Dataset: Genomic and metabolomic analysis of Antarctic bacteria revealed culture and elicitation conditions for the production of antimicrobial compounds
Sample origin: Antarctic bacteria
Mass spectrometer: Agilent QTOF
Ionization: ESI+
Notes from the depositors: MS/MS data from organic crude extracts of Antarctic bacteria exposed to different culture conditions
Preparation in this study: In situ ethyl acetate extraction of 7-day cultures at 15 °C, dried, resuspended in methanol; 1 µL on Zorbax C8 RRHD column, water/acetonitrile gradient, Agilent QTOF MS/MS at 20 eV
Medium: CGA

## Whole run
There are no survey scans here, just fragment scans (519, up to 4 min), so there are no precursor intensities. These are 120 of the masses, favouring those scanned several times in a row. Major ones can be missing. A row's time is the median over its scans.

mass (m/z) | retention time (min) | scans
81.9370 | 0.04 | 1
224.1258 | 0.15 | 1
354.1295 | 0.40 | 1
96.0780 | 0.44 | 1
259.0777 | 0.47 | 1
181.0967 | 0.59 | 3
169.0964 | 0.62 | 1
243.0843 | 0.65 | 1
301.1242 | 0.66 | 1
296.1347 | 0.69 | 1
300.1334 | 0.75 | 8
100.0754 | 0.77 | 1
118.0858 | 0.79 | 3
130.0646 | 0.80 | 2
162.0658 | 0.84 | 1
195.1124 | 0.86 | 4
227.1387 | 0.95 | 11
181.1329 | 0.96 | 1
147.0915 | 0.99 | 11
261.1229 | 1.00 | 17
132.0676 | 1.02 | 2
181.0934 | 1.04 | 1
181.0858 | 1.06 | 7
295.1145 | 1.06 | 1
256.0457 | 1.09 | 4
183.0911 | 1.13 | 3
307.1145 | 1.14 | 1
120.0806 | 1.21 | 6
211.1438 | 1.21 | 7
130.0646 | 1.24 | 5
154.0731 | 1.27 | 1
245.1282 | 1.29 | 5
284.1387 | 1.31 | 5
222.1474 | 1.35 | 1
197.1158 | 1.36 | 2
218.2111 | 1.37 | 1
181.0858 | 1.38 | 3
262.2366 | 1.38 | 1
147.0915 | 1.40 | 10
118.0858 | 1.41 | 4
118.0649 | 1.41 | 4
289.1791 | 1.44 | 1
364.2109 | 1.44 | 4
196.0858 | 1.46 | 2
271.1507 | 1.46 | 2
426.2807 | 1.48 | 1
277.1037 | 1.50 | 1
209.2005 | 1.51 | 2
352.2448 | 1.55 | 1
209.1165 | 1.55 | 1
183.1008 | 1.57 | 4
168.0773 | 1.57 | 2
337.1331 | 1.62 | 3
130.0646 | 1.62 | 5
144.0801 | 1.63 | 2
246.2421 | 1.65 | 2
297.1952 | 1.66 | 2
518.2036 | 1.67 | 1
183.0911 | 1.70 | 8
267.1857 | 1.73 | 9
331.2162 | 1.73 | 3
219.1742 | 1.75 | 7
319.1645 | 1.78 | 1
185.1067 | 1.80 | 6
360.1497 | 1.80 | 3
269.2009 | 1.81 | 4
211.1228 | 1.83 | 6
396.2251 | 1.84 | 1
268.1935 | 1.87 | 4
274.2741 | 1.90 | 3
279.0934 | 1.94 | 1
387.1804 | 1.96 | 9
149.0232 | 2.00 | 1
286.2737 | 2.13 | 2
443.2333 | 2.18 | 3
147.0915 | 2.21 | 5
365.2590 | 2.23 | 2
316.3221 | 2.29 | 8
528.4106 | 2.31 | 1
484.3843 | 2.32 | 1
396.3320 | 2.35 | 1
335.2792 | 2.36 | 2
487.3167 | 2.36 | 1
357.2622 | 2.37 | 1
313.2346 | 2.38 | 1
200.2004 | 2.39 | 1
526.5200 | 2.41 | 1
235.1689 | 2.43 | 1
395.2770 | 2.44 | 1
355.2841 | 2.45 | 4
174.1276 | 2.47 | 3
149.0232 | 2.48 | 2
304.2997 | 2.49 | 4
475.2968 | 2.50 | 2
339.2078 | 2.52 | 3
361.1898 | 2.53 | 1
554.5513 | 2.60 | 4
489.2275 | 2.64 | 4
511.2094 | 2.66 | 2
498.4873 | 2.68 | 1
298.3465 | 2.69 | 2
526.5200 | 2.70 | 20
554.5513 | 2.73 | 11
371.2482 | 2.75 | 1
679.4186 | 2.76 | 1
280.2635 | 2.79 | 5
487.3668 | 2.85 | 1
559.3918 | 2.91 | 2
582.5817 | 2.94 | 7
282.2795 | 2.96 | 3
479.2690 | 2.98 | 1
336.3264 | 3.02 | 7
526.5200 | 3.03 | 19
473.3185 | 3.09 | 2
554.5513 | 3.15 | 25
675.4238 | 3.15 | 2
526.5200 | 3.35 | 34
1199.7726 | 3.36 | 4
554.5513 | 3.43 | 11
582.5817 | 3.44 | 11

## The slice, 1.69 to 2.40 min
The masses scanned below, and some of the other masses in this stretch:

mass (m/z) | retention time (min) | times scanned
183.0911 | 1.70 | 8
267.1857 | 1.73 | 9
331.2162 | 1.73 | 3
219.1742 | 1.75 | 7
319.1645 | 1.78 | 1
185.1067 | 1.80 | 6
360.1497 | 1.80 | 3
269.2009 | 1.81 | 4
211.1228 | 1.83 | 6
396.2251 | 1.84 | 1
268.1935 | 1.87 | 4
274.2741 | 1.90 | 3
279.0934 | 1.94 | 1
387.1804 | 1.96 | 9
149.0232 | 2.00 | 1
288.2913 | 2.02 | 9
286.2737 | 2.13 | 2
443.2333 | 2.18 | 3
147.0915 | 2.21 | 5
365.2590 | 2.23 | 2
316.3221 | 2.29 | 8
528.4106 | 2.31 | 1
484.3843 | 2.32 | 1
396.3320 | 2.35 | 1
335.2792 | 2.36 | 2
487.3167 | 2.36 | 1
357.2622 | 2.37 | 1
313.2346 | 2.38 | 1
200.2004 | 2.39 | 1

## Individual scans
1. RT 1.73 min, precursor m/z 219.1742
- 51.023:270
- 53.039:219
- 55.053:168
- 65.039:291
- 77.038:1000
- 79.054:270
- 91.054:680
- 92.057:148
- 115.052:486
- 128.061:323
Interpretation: Composition C15H23O+; not identified further. Confidence 0.99.
Fragment ions:
m/z 115.052 C9H7+
m/z 91.054 C7H7+
m/z 79.054 C6H7+
m/z 77.038 C6H5+
m/z 65.039 C5H5+
m/z 55.053 C4H7+
m/z 53.039 C4H5+
m/z 51.023 C4H3+

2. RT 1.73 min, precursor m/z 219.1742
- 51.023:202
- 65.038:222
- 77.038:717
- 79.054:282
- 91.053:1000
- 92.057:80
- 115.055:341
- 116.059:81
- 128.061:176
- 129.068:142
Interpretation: Composition C15H23O+; not identified further. Confidence 0.99.
Fragment ions:
m/z 115.055 C9H7+
m/z 91.053 C7H7+
m/z 79.054 C6H7+
m/z 77.038 C6H5+
m/z 65.038 C5H5+
m/z 51.023 C4H3+

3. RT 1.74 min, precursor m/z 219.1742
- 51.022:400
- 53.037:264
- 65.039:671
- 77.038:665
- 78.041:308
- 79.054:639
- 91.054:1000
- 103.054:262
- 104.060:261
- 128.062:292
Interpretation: Composition C15H23O+; not identified further. Confidence 0.99.
Fragment ions:
m/z 103.054 C8H7+
m/z 91.054 C7H7+
m/z 79.054 C6H7+
m/z 77.038 C6H5+
m/z 65.039 C5H5+
m/z 53.037 C4H5+
m/z 51.022 C4H3+

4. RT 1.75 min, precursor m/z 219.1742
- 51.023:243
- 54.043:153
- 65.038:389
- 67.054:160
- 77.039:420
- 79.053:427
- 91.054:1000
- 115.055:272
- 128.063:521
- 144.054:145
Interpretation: Composition C15H23O+; not identified further. Confidence 0.99.
Fragment ions:
m/z 115.055 C9H7+
m/z 91.054 C7H7+
m/z 79.053 C6H7+
m/z 77.039 C6H5+
m/z 67.054 C5H7+
m/z 65.038 C5H5+
m/z 51.023 C4H3+

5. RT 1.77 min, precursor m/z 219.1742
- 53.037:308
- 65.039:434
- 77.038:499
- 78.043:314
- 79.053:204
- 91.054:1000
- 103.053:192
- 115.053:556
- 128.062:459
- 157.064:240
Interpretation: Composition C15H23O+; not identified further. Confidence 0.99.
Fragment ions:
m/z 115.053 C9H7+
m/z 103.053 C8H7+
m/z 91.054 C7H7+
m/z 79.053 C6H7+
m/z 77.038 C6H5+
m/z 65.039 C5H5+
m/z 53.037 C4H5+

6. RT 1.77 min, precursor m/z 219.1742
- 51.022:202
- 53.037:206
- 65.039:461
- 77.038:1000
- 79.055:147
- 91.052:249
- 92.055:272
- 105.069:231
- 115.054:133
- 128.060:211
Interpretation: Composition C15H23O+; not identified further. Confidence 0.99.
Fragment ions:
m/z 115.054 C9H7+
m/z 105.069 C8H9+
m/z 91.052 C7H7+
m/z 79.055 C6H7+
m/z 77.038 C6H5+
m/z 65.039 C5H5+
m/z 53.037 C4H5+
m/z 51.022 C4H3+

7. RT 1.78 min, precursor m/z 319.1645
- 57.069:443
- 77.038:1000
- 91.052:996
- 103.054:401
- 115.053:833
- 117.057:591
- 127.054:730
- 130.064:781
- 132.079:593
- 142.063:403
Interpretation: Fragments with one fitting formula: 57.069 C4H9+.

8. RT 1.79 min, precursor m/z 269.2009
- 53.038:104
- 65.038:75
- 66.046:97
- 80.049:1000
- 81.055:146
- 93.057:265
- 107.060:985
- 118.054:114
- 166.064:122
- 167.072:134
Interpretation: [M+H]+ of C18H24N2, probably 6PPD, CC(C)CC(C)Nc1ccc(Nc2ccccc2)cc1. Confidence 0.88. Likely class: Organonitrogen compounds.
Possible structures for C18H24N2 [M+H]+ (probability):
6PPD, CC(C)CC(C)Nc1ccc(Nc2ccccc2)cc1: 0.88
4-N-hexan-2-yl-1-N-phenylbenzene-1,4-diamine, CCCCC(C)Nc1ccc(Nc2ccccc2)cc1: 0.04
not listed: 0.08
Fragment ions:
m/z 107.060 C6H7N2+
m/z 80.049 C5H6N+
m/z 65.038 C5H5+
m/z 53.038 C4H5+

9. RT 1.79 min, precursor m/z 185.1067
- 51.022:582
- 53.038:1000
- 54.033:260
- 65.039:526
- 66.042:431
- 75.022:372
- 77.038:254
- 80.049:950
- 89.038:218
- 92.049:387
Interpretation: Ion C12H13N2+, likely [M+H]+ of C12H12N2; structure open. Confidence 0.96.
Fragment ions:
m/z 92.049 C6H6N+ loss of C6H7N
m/z 89.038 C7H5+ loss of C5H8N2
m/z 80.049 C5H6N+
m/z 77.038 C6H5+
m/z 65.039 C5H5+
m/z 54.033 C3H4N+
m/z 53.038 C4H5+
m/z 51.022 C4H3+

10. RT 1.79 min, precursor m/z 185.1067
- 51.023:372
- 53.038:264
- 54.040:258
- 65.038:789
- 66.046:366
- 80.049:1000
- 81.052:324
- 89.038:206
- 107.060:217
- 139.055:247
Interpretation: Ion C12H13N2+, likely [M+H]+ of C12H12N2; structure open. Confidence 0.97.
Fragment ions:
m/z 139.055 C11H7+ loss of CH6N2
m/z 107.060 C6H7N2+ loss of C6H6
m/z 89.038 C7H5+ loss of C5H8N2
m/z 80.049 C5H6N+
m/z 65.038 C5H5+
m/z 53.038 C4H5+
m/z 51.023 C4H3+

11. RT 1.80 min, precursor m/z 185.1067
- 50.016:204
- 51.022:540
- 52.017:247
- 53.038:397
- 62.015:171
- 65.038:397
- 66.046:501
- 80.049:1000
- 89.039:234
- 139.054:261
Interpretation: Ion C12H13N2+, likely [M+H]+ of C12H12N2; structure open. Confidence 0.97.
Fragment ions:
m/z 139.054 C11H7+ loss of CH6N2
m/z 89.039 C7H5+ loss of C5H8N2
m/z 80.049 C5H6N+
m/z 65.038 C5H5+
m/z 53.038 C4H5+
m/z 52.017 C3H2N+
m/z 51.022 C4H3+

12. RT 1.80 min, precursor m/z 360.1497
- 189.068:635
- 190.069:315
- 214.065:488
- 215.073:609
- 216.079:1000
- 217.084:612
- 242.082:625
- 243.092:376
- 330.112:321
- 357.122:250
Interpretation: No confident match or formula.

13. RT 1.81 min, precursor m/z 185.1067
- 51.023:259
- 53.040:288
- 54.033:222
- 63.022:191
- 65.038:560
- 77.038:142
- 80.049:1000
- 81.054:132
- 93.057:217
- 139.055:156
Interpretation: Ion C12H13N2+, likely [M+H]+ of C12H12N2; structure open. Confidence 0.97.
Fragment ions:
m/z 139.055 C11H7+ loss of CH6N2
m/z 80.049 C5H6N+
m/z 77.038 C6H5+
m/z 65.038 C5H5+
m/z 63.022 C5H3+
m/z 54.033 C3H4N+
m/z 53.040 C4H5+
m/z 51.023 C4H3+

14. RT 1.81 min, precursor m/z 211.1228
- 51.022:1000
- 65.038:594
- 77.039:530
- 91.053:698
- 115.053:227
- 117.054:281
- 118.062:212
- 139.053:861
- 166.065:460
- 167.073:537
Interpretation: Ion C14H15N2+, likely [M+H]+ of C14H14N2; structure open. Confidence 0.89.
Possible structures for C14H14N2 [M+H]+ (probability):
N,N-diphenylaziridin-1-amine, c1ccc(N(c2ccccc2)N2CC2)cc1: 0.07
2-ethenyl-1,1-diphenylhydrazine, C=CNN(c1ccccc1)c1ccccc1: 0.05
not listed: 0.88
Fragment ions:
m/z 166.065 C12H8N+ loss of C2H7N
m/z 139.053 C11H7+ loss of C3H8N2
m/z 115.053 C9H7+ loss of C5H8N2
m/z 91.053 C7H7+
m/z 77.039 C6H5+
m/z 65.038 C5H5+
m/z 51.022 C4H3+

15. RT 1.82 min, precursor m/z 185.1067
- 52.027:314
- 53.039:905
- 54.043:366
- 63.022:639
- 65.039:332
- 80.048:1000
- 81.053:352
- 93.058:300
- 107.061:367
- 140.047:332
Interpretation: Ion C12H13N2+, likely [M+H]+ of C12H12N2; structure open. Confidence 0.96.
Possible structures for C12H12N2 [M+H]+ (probability):
N-Phenyl-1,4-benzenediamine, Nc1ccc(Nc2ccccc2)cc1: 0.08
2-N-phenylbenzene-1,2-diamine, Nc1ccccc1Nc1ccccc1: 0.05
not listed: 0.87
Fragment ions:
m/z 107.061 C6H7N2+ loss of C6H6
m/z 80.048 C5H6N+
m/z 65.039 C5H5+
m/z 63.022 C5H3+
m/z 53.039 C4H5+

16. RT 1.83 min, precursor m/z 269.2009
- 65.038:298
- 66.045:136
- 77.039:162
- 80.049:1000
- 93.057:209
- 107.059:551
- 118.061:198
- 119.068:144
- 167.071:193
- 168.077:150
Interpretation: [M+H]+ of C18H24N2, probably 6PPD, CC(C)CC(C)Nc1ccc(Nc2ccccc2)cc1. Confidence 0.86. Likely class: Organonitrogen compounds.
Possible structures for C18H24N2 [M+H]+ (probability):
6PPD, CC(C)CC(C)Nc1ccc(Nc2ccccc2)cc1: 0.86
4-N-hexan-2-yl-1-N-phenylbenzene-1,4-diamine, CCCCC(C)Nc1ccc(Nc2ccccc2)cc1: 0.04
not listed: 0.10
Fragment ions:
m/z 107.059 C6H7N2+
m/z 80.049 C5H6N+
m/z 77.039 C6H5+ phenyl
m/z 65.038 C5H5+

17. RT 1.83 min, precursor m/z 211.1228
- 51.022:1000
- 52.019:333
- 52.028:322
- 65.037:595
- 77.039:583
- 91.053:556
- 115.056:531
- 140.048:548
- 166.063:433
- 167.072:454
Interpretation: Ion C14H15N2+, likely [M+H]+ of C14H14N2; structure open. Confidence 0.87.
Possible structures for C14H14N2 [M+H]+ (probability):
N,N-diphenylaziridin-1-amine, c1ccc(N(c2ccccc2)N2CC2)cc1: 0.07
2-ethenyl-1,1-diphenylhydrazine, C=CNN(c1ccccc1)c1ccccc1: 0.05
not listed: 0.88
Fragment ions:
m/z 166.063 C12H8N+ loss of C2H7N
m/z 140.048 C10H6N+ loss of C4H9N
m/z 91.053 C7H7+
m/z 77.039 C6H5+
m/z 65.037 C5H5+
m/z 52.019 C3H2N+
m/z 51.022 C4H3+

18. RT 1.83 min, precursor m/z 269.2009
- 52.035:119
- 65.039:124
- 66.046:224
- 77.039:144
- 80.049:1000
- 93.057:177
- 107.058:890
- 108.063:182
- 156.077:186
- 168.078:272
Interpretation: Ion C18H25N2+, likely [M+H]+ of C18H24N2; structure open. A better scan would help confirm this. Confidence 0.93.
Possible structures for C18H24N2 [M+H]+ (probability):
6PPD, CC(C)CC(C)Nc1ccc(Nc2ccccc2)cc1: 0.22
4-N-hexan-2-yl-1-N-phenylbenzene-1,4-diamine, CCCCC(C)Nc1ccc(Nc2ccccc2)cc1: 0.11
not listed: 0.67
Fragment ions:
m/z 80.049 C5H6N+
m/z 77.039 C6H5+
m/z 65.039 C5H5+

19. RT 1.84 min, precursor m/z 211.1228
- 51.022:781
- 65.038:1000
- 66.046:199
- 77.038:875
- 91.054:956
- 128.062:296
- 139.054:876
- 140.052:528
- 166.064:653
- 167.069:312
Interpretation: Ion C14H15N2+, likely [M+H]+ of C14H14N2; structure open. Confidence 0.88.
Possible structures for C14H14N2 [M+H]+ (probability):
N,N-diphenylaziridin-1-amine, c1ccc(N(c2ccccc2)N2CC2)cc1: 0.07
2-ethenyl-1,1-diphenylhydrazine, C=CNN(c1ccccc1)c1ccccc1: 0.05
not listed: 0.88
Fragment ions:
m/z 166.064 C12H8N+ loss of C2H7N
m/z 139.054 C11H7+ loss of C3H8N2
m/z 91.054 C7H7+
m/z 77.038 C6H5+
m/z 65.038 C5H5+
m/z 51.022 C4H3+

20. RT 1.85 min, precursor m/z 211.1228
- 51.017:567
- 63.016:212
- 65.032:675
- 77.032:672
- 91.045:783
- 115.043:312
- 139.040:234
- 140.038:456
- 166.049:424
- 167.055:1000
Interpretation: Ion formula probably C14H15N2+. A better scan would help confirm this. Some main peaks are unassigned, so the spectrum may be mixed.

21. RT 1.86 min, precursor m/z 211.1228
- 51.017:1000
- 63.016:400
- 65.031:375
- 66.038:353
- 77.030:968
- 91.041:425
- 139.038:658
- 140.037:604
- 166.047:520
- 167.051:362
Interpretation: Ion formula probably C14H15N2+. A better scan would help confirm this. Some main peaks are unassigned, so the spectrum may be mixed.

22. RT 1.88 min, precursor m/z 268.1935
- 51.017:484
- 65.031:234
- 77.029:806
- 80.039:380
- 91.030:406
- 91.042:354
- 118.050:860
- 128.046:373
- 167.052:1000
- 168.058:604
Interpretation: Not annotated.

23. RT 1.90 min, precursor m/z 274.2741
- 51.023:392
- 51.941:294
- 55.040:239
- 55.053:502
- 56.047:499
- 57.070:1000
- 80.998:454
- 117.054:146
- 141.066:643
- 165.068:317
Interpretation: Ion formula probably C16H36NO2+.

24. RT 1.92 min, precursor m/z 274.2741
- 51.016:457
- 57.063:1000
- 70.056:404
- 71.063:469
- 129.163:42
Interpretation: Ion formula probably C16H36NO2+. Some main peaks are unassigned, so the spectrum may be mixed.

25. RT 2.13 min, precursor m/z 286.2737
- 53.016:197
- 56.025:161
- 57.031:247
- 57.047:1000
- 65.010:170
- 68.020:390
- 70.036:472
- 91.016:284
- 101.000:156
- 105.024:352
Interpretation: Ion formula probably C17H36NO2+. A better scan would help confirm this. Some main peaks are unassigned, so the spectrum may be mixed.

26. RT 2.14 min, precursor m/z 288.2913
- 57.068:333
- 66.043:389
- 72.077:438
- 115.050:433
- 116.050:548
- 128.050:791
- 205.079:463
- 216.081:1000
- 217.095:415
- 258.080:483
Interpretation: Ion formula probably C17H38NO2+. A better scan would help confirm this. Some main peaks are unassigned, so the spectrum may be mixed.

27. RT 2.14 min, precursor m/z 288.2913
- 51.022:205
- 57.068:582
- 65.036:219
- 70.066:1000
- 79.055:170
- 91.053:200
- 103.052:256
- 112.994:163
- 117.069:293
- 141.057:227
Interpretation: Ion formula probably C17H38NO2+. A better scan would help confirm this. Confidence 0.87.
Fragment ions:
m/z 79.055 C6H7+
m/z 57.068 C4H9+
m/z 51.022 C4H3+

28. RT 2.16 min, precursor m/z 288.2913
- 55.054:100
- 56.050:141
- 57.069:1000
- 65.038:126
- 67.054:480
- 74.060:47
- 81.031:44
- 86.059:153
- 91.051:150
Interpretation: Ion formula probably C17H38NO2+. A better scan would help confirm this. Confidence 0.79.
Possible structures for C17H34O2 [M+NH4]+ (probability):
Isopropyl myristate, CCCCCCCCCCCCCC(=O)OC(C)C: 0.25
5-methylhexyl decanoate, CCCCCCCCCC(=O)OCCCCC(C)C: 0.05
Ethyl pentadecanoate, CCCCCCCCCCCCCCC(=O)OCC: 0.03
Nonyl octanoate, CCCCCCCCCOC(=O)CCCCCCC: 0.03
not listed: 0.64
Fragment ions:
m/z 67.054 C5H7+
m/z 65.038 C5H5+
m/z 57.069 C4H9+
m/z 55.054 C4H7+

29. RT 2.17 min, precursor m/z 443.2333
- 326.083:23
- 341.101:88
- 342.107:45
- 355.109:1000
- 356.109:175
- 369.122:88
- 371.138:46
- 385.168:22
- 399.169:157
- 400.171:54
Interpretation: Ion formula probably C28H31N2O3+. Some main peaks are unassigned, so the spectrum may be mixed.

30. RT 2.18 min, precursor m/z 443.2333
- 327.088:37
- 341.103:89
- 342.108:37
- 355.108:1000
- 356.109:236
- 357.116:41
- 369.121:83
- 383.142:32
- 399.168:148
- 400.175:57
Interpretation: Ion formula probably C28H31N2O3+. Some main peaks are unassigned, so the spectrum may be mixed.

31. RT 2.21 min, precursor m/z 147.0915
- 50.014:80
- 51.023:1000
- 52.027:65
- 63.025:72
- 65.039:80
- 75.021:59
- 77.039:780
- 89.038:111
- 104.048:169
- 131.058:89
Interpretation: Composition C9H11N2+; not identified further. Confidence 1.00.
Fragment ions:
m/z 104.048 C7H6N+ loss of C2H5N
m/z 89.038 C7H5+ loss of C2H6N2
m/z 77.039 C6H5+ loss of C3H6N2
m/z 65.039 C5H5+ loss of C4H6N2
m/z 51.023 C4H3+ loss of C5H8N2

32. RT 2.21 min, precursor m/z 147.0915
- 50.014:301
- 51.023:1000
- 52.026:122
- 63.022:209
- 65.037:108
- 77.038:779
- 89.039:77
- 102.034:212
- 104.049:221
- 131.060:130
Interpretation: [M+H]+ of C9H10N2, probably Dimethylbenzimidazole, Cc1cc2nc[nH]c2cc1C. Confidence 0.72.
Possible structures for C9H10N2 [M+H]+ (probability):
Dimethylbenzimidazole, Cc1cc2nc[nH]c2cc1C: 0.72
not listed: 0.28
Fragment ions:
m/z 131.060 C8H7N2+ loss of CH4
m/z 104.049 C7H6N+ loss of C2H5N
m/z 102.034 C7H4N+ loss of C2H7N
m/z 89.039 C7H5+ loss of C2H6N2
m/z 77.038 C6H5+ phenyl
m/z 65.037 C5H5+ loss of C4H6N2
m/z 63.022 C5H3+ loss of C4H8N2
m/z 51.023 C4H3+ loss of C5H8N2

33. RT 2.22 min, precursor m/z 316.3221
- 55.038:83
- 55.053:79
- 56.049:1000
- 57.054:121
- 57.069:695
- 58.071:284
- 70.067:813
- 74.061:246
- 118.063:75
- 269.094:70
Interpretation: Composition C19H42NO2+; not identified further. A better scan would help confirm this. Confidence 0.97.
Fragment ions:
m/z 74.061 C3H8NO+
m/z 57.069 C4H9+
m/z 56.049 C3H6N+
m/z 55.053 C4H7+

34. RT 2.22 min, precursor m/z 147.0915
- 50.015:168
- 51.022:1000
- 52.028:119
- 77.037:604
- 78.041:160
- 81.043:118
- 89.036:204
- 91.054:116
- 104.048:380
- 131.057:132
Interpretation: [M+H]+ of C9H10N2, probably Dimethylbenzimidazole, Cc1cc2nc[nH]c2cc1C. Confidence 0.72.
Possible structures for C9H10N2 [M+H]+ (probability):
Dimethylbenzimidazole, Cc1cc2nc[nH]c2cc1C: 0.72
not listed: 0.28
Fragment ions:
m/z 104.048 C7H6N+ loss of C2H5N
m/z 91.054 C7H7+ loss of C2H4N2
m/z 81.043 C4H5N2+ loss of C5H6
m/z 77.037 C6H5+ phenyl
m/z 51.022 C4H3+ loss of C5H8N2

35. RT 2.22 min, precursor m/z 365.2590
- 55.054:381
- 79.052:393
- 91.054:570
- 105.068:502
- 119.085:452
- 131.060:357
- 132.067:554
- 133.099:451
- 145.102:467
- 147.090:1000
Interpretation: Tentative formulas, best first: C24H33N2O+ 0.25. Fragments with one fitting formula: 55.054 C4H7+.

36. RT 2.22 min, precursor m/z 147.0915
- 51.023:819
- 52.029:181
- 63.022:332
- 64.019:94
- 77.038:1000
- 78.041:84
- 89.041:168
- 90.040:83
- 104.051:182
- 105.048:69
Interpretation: Composition C9H11N2+; not identified further. Confidence 1.00.
Fragment ions:
m/z 77.038 C6H5+ loss of C3H6N2
m/z 64.019 C4H2N+ loss of C5H9N
m/z 63.022 C5H3+ loss of C4H8N2
m/z 51.023 C4H3+ loss of C5H8N2

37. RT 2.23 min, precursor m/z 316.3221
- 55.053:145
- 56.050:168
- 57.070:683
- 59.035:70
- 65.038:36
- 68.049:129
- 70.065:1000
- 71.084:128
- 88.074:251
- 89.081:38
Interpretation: [M+H]+ of C19H41NO2; a weak lead is 2-[2-hydroxyethyl(pentadecyl)amino]ethanol, CCCCCCCCCCCCCCCN(CCO)CCO or something close to it. Confidence 0.55. Likely class: Organonitrogen compounds.
Fragment ions:
m/z 88.074 C4H10NO+
m/z 71.084 C5H11+
m/z 70.065 C4H8N+
m/z 68.049 C4H6N+
m/z 57.070 C4H9+
m/z 56.050 C3H6N+
m/z 55.053 C4H7+

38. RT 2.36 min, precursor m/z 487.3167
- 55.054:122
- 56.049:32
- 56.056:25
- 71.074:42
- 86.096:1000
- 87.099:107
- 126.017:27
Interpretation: Fragments with one fitting formula: 86.096 C5H12N+, 55.054 C4H7+.

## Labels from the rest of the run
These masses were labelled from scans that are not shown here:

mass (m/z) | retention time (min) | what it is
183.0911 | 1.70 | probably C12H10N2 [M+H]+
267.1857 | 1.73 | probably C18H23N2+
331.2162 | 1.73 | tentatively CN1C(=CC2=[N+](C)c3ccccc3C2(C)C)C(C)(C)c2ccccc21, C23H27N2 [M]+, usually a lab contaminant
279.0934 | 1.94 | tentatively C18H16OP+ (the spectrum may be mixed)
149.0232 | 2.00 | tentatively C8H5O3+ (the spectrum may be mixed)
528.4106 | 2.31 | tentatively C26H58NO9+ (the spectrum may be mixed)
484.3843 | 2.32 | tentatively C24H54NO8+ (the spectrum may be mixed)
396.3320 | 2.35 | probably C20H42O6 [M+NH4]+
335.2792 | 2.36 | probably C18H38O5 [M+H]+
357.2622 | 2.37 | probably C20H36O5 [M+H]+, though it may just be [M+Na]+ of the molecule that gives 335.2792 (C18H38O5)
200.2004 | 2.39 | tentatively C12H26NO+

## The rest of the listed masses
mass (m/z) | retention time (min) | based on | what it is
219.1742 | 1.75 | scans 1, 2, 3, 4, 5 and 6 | C15H23O+
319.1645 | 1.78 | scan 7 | unassigned
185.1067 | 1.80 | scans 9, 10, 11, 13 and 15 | probably C12H12N2 [M+H]+
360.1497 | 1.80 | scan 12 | unassigned
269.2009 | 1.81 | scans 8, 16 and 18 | likely 6PPD, C18H24N2 [M+H]+, usually a lab contaminant
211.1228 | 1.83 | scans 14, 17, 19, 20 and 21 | probably C14H14N2 [M+H]+
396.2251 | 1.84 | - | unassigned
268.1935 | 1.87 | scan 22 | unassigned
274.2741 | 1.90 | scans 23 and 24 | tentatively C16H36NO2+
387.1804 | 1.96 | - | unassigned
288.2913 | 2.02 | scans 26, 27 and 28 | tentatively C17H38NO2+ (the spectrum may be mixed)
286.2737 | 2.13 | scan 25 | tentatively C17H36NO2+ (the spectrum may be mixed)
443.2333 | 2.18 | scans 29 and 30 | tentatively C28H31N2O3+ (the spectrum may be mixed)
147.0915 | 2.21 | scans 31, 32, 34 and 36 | likely Dimethylbenzimidazole, C9H10N2 [M+H]+
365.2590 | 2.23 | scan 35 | unassigned
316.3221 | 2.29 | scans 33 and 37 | tentatively 2-[2-hydroxyethyl(pentadecyl)amino]ethanol or an isomer, C19H41NO2 [M+H]+, usually a lab contaminant
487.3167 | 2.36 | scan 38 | unassigned
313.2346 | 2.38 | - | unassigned